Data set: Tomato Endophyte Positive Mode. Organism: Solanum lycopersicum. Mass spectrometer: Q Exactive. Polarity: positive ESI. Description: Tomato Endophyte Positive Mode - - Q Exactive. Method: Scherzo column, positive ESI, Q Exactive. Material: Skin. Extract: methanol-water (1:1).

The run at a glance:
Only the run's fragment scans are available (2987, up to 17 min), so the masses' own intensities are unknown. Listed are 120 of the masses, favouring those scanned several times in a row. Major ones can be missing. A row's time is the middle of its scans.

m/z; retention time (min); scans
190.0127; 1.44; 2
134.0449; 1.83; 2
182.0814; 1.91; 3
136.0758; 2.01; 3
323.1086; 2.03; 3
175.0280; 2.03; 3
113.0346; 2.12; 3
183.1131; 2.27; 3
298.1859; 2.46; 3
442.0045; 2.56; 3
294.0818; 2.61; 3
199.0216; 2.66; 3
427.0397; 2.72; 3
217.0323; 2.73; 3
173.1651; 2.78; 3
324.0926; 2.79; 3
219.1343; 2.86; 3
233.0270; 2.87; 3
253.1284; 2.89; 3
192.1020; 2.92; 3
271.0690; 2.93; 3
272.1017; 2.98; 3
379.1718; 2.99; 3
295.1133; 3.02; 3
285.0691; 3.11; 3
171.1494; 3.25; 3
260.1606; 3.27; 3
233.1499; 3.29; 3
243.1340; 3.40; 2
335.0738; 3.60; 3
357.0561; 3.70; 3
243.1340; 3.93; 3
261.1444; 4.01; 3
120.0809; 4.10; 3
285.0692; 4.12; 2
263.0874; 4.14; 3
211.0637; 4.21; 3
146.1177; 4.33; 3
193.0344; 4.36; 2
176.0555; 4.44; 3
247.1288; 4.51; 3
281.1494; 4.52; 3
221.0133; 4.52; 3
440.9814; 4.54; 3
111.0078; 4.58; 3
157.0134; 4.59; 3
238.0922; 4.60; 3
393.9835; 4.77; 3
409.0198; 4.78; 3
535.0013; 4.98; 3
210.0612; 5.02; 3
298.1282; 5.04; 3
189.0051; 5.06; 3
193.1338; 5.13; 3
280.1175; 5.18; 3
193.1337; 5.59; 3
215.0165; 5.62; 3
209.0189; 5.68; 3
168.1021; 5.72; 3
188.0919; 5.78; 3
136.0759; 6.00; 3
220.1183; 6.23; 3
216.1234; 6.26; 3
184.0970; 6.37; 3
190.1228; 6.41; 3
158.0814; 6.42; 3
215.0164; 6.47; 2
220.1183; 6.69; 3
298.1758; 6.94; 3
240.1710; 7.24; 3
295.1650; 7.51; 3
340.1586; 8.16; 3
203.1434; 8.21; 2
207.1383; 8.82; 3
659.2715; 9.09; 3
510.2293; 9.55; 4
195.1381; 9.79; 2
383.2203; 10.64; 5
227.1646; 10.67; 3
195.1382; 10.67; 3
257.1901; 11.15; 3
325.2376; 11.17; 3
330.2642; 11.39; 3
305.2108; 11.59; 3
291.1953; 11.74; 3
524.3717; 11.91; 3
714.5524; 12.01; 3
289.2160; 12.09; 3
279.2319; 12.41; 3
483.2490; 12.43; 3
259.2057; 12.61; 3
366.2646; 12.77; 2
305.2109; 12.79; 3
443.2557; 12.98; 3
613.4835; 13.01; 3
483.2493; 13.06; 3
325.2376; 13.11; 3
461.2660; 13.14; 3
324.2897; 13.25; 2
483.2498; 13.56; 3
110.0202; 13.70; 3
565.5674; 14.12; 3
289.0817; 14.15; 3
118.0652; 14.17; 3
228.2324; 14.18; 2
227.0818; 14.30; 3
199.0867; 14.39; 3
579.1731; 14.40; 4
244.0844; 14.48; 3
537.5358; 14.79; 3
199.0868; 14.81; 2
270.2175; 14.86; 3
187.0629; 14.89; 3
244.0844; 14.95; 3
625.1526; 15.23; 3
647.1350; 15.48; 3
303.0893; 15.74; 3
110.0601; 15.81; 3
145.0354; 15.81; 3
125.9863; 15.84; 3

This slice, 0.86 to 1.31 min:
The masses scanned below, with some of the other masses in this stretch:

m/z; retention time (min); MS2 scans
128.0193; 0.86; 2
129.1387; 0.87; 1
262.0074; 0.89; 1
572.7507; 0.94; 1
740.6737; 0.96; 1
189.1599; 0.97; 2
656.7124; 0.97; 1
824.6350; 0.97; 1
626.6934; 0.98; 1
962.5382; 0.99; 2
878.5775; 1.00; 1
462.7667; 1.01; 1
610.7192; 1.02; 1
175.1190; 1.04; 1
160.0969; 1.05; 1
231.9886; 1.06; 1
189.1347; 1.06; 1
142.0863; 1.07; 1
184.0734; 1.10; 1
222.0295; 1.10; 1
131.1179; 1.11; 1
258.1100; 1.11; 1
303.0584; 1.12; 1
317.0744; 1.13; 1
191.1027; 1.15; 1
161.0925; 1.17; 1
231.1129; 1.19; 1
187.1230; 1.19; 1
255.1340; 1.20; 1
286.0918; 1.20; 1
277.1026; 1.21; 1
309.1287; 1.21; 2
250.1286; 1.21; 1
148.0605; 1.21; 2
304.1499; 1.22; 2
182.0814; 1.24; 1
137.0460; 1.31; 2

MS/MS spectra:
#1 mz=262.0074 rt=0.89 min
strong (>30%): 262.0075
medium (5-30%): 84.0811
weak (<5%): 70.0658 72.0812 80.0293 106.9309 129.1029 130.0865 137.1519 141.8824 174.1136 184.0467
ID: Ranked ion formulas (unconfirmed): C9H13BrNO3+ 0.14.

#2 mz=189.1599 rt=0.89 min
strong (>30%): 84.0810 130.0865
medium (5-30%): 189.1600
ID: The ion is C9H21N2O2+. Confidence 1.00. Likely class: Carboxylic acids and derivatives.
Peak assignments:
  189.1600 C9H21N2O2+ precursor
  130.0865 C6H12NO2+
  84.0810 C5H10N+

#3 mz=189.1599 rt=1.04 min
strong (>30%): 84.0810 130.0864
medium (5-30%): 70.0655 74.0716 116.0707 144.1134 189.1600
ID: The ion is C9H21N2O2+. Confidence 1.00. Likely class: Carboxylic acids and derivatives.
Peak assignments:
  189.1600 C9H21N2O2+ precursor
  130.0864 C6H12NO2+
  116.0707 C5H10NO2+
  84.0810 C5H10N+
  70.0655 C4H8N+

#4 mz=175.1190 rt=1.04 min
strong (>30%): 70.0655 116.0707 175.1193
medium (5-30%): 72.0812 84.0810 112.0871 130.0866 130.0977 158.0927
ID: The ion is C6H15N4O2+. Confidence 1.00. Likely class: Carboxylic acids and derivatives.
Peak assignments:
  175.1193 C6H15N4O2+ precursor
  158.0927 C6H12N3O2+
  130.0977 C5H12N3O+
  116.0707 C5H10NO2+
  112.0871 C5H10N3+
  84.0810 C5H10N+
  72.0812 C4H10N+
  70.0655 C4H8N+

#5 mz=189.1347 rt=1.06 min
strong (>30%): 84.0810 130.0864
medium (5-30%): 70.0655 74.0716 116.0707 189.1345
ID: The ion is C7H17N4O2+. Confidence 0.97. Likely class: Carboxylic acids and derivatives. A better scan would help confirm this.
Peak assignments:
  189.1345 C7H17N4O2+ precursor
  130.0864 C6H12NO2+
  116.0707 C5H10NO2+
  84.0810 C5H10N+
  70.0655 C4H8N+

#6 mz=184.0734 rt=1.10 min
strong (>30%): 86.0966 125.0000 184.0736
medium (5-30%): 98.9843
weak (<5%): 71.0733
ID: [M]+, C5H15NO4P, C[N+](C)(C)CCOP(=O)(O)O, Phosphocholine [level 2]. Class: Organic nitrogen compounds / Organonitrogen compounds.
Peak assignments:
  184.0736 C5H15NO4P+ precursor
  125.0000 C2H6O4P+
  98.9843 H4O4P+
  86.0966 C5H12N+

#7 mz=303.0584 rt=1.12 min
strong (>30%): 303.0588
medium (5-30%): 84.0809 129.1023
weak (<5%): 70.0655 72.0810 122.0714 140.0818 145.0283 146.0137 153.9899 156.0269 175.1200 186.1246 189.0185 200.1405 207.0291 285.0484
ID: Losses from the precursor: H2O to 285.0484. Fragments with one fitting formula: 140.0818 C6H10N3O+, 122.0714 C6H8N3+, 84.0809 C5H10N+, 72.0810 C4H10N+, 70.0655 C4H8N+. Often a marker: 84.0809 (lysine or pipecolate immonium); isomers are possible. Ranked ion formulas (unconfirmed): C9H16KN2O7+ 0.48; C7H16N2O9P+ 0.20; C10H15N4O3S2+ 0.13.

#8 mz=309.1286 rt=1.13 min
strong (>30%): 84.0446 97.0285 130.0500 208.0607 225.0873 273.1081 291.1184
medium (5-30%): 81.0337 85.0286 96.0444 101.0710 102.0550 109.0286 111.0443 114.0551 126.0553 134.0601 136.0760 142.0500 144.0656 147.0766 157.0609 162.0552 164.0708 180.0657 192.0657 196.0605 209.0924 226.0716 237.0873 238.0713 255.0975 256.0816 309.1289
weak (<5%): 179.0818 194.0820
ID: Ion C11H21N2O8+, likely [M+H]+ of C11H20N2O8; structure open. Confidence 0.96. Likely class: Carboxylic acids and derivatives.
Chance of each structure for C11H20N2O8 [M+H]+:
  NC(=O)CCC(NCC(=O)C(O)C(O)C(O)CO)C(=O)O 0.11
  NC(=O)CCC(NC(C=O)C(O)C(O)C(O)CO)C(=O)O (in silico) 0.11
  NC(CCC(=O)NC(C=O)C(O)C(O)C(O)CO)C(=O)O 0.04
  none of these 0.74
Peak assignments:
  309.1289 C11H21N2O8+ precursor
  291.1184 C11H19N2O7+
  273.1081 C11H17N2O6+
  256.0816 C11H14NO6+
  255.0975 C11H15N2O5+
  238.0713 C11H12NO5+
  237.0873 C11H13N2O4+
  226.0716 C10H12NO5+
  225.0873 C10H13N2O4+
  209.0924 C10H13N2O3+
  208.0607 C10H10NO4+
  196.0605 C9H10NO4+
  194.0820 C10H12NO3+
  192.0657 C10H10NO3+
  180.0657 C9H10NO3+
  179.0818 C9H11N2O2+
  164.0708 C9H10NO2+
  162.0552 C9H8NO2+
  157.0609 C6H9N2O3+
  147.0766 C5H11N2O3+
  144.0656 C6H10NO3+
  142.0500 C6H8NO3+
  136.0760 C8H10NO+
  134.0601 C8H8NO+
  130.0500 C5H8NO3+
  126.0553 C6H8NO2+
  114.0551 C5H8NO2+
  111.0443 C6H7O2+
  109.0286 C6H5O2+
  102.0550 C4H8NO2+
  101.0710 C4H9N2O+
  97.0285 C5H5O2+
  96.0444 C5H6NO+
  85.0286 C4H5O2+
  84.0446 C4H6NO+
  81.0337 C5H5O+

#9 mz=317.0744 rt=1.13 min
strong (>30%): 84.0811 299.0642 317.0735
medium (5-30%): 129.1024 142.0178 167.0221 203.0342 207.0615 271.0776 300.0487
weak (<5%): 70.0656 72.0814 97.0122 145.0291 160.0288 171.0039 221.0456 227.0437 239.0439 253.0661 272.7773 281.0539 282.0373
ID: Losses from the precursor: NH3 to 300.0487, H2O to 299.0642, 2 H2O to 281.0539. Ranked ion formulas (unconfirmed): C8H18N2O9P+ 0.55; C13H14N2NaO6+ 0.36. The first would be C8H17N2O9P as [M+H]+. Assuming C8H18N2O9P+: assigned product ions: 300.0487 C8H15NO9P+, 299.0642 C8H16N2O8P+, 282.0373 C8H13NO8P+, 281.0539 C8H14N2O7P+, 239.0439 C6H12N2O6P+, 227.0437 C5H12N2O6P+, 207.0615 C6H11N2O6+, 171.0039 C5H3N2O5+, 167.0221 C3H8N2O4P+, 129.1024 C6H13N2O+, 84.0811 C5H10N+, 72.0814 C4H10N+, 70.0656 C4H8N+.

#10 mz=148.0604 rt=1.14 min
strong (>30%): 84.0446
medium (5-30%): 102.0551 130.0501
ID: [M+H]+, C5H9NO4, NC(CCC(=O)O)C(=O)O, glutamic acid [level 2]. Compound class: Organic acids and derivatives / Carboxylic acids and derivatives.
Peak assignments:
  130.0501 C5H8NO3+
  102.0551 C4H8NO2+
  84.0446 C4H6NO+

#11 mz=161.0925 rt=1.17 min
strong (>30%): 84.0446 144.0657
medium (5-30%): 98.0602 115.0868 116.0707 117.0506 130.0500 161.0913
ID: [M+H]+ of C6H12N2O3; best candidate, uncertain: N5-methylglutamine, CNC(=O)CCC(N)C(=O)O. Confidence 0.69. Likely class: Carboxylic acids and derivatives.
Chance of each structure for C6H12N2O3 [M+H]+:
  N5-methylglutamine, CNC(=O)CCC(N)C(=O)O 0.69
  none of these 0.31
Peak assignments:
  161.0913 C6H13N2O3+ precursor
  144.0657 C6H10NO3+
  130.0500 C5H8NO3+
  116.0707 C5H10NO2+
  115.0868 C5H11N2O+
  98.0602 C5H8NO+
  84.0446 C4H6NO+

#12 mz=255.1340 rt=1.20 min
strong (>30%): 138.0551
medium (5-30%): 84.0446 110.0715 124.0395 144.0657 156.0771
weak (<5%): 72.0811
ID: Best ion formula, uncertain: C12H19N2O4+. This spectrum alone may not be enough to confirm it. Confidence 0.55.
Peak assignments:
  144.0657 C6H10NO3+
  138.0551 C7H8NO2+
  124.0395 C6H6NO2+
  84.0446 C4H6NO+
  72.0811 C4H10N+

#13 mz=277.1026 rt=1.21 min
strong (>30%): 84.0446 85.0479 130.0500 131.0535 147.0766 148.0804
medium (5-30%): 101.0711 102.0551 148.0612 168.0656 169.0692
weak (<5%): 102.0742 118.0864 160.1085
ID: Ion C10H17N2O7+, likely [M+H]+ of C10H16N2O7; structure open. Confidence 0.97. Likely class: Carboxylic acids and derivatives.
Chance of each structure for C10H16N2O7 [M+H]+:
  .gamma.-Glutamyl-L-glutamic Acid, NC(CCC(=O)NC(CCC(=O)O)C(=O)O)C(=O)O 0.10
  none of these 0.90
Peak assignments:
  168.0656 C8H10NO3+
  148.0612 C5H10NO4+
  147.0766 C5H11N2O3+
  130.0500 C5H8NO3+
  118.0864 C5H12NO2+
  102.0551 C4H8NO2+
  101.0711 C4H9N2O+
  84.0446 C4H6NO+

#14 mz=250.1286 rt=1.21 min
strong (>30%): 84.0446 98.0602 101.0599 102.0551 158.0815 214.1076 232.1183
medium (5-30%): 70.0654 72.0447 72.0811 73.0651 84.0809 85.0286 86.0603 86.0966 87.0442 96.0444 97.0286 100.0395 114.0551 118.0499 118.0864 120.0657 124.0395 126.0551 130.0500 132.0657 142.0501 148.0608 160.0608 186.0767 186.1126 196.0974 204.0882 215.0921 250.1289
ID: Ion C10H20NO6+, likely [M+H]+ of C10H19NO6; structure open. Confidence 0.91.
Chance of each structure for C10H19NO6 [M+H]+:
  Conagenin, CC(O)C(C)C(O)C(=O)NC(C)(CO)C(=O)O 0.30
  none of these 0.70
Peak assignments:
  250.1289 C10H20NO6+ precursor
  232.1183 C10H18NO5+
  215.0921 C10H15O5+
  214.1076 C10H16NO4+
  196.0974 C10H14NO3+
  186.1126 C9H16NO3+
  186.0767 C8H12NO4+
  160.0608 C6H10NO4+
  158.0815 C7H12NO3+
  148.0608 C5H10NO4+
  132.0657 C5H10NO3+
  130.0500 C5H8NO3+
  126.0551 C6H8NO2+
  124.0395 C6H6NO2+
  120.0657 C4H10NO3+
  118.0864 C5H12NO2+
  118.0499 C4H8NO3+
  114.0551 C5H8NO2+
  102.0551 C4H8NO2+
  101.0599 C5H9O2+
  100.0395 C4H6NO2+
  98.0602 C5H8NO+
  97.0286 C5H5O2+
  96.0444 C5H6NO+
  87.0442 C4H7O2+
  86.0966 C5H12N+
  86.0603 C4H8NO+
  85.0286 C4H5O2+
  84.0809 C5H10N+
  84.0446 C4H6NO+
  73.0651 C4H9O+
  72.0811 C4H10N+
  72.0447 C3H6NO+
  70.0654 C4H8N+

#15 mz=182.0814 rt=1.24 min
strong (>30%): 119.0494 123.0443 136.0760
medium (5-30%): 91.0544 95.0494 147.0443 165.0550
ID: [M+H]+ of Tyrosine (C9H11NO3); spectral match. NC(Cc1ccc(O)cc1)C(=O)O. Compound class: Carboxylic acids and derivatives.
Peak assignments:
  165.0550 C9H9O3+
  147.0443 C9H7O2+
  136.0760 C8H10NO+
  123.0443 C7H7O2+
  119.0494 C8H7O+
  95.0494 C6H7O+
  91.0544 C7H7+

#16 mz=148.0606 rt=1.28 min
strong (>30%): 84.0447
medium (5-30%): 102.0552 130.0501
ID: glutamic acid, NC(CCC(=O)O)C(=O)O; C5H9NO4, [M+H]+. No standard was run. Confidence 0.94. Likely class: Carboxylic acids and derivatives.
Chance of each structure for C5H9NO4 [M+H]+:
  glutamic acid, NC(CCC(=O)O)C(=O)O 0.94
  none of these 0.06
Peak assignments:
  130.0501 C5H8NO3+
  102.0552 C4H8NO2+
  84.0447 C4H6NO+

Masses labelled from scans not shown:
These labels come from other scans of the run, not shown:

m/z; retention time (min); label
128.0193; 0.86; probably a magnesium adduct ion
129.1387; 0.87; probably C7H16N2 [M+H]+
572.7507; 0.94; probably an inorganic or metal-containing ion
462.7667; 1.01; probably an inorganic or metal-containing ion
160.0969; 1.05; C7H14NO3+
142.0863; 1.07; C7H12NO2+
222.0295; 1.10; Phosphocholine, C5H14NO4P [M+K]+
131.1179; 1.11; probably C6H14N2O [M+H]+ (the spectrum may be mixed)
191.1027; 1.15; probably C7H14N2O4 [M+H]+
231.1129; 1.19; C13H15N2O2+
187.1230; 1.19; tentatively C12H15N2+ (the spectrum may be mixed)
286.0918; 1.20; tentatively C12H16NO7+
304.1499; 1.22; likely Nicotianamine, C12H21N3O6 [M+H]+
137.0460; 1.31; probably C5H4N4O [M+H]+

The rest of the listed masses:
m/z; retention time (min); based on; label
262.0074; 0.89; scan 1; not assigned
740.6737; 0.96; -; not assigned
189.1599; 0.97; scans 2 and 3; C9H21N2O2+
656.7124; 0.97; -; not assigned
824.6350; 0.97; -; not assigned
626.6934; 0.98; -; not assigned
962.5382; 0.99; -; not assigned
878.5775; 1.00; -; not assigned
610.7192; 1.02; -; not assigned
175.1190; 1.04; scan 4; C6H15N4O2+
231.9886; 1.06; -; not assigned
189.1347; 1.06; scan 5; probably C7H17N4O2+
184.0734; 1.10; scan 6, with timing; putatively Phosphocholine, C5H15NO4P [M]+, though it may just be [M+H]+ of the molecule that gives 222.0295 (Phosphocholine)
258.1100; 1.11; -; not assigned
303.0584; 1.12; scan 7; not assigned
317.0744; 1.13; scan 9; not assigned
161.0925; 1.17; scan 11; tentatively N5-methylglutamine, C6H12N2O3 [M+H]+
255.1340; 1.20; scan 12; tentatively C12H19N2O4+
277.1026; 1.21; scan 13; probably C10H16N2O7 [M+H]+
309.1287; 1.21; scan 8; probably C11H20N2O8 [M+H]+
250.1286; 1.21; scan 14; probably C10H19NO6 [M+H]+
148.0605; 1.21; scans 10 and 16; putatively glutamic acid, C5H9NO4 [M+H]+
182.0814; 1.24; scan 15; putatively Tyrosine, C9H11NO3 [M+H]+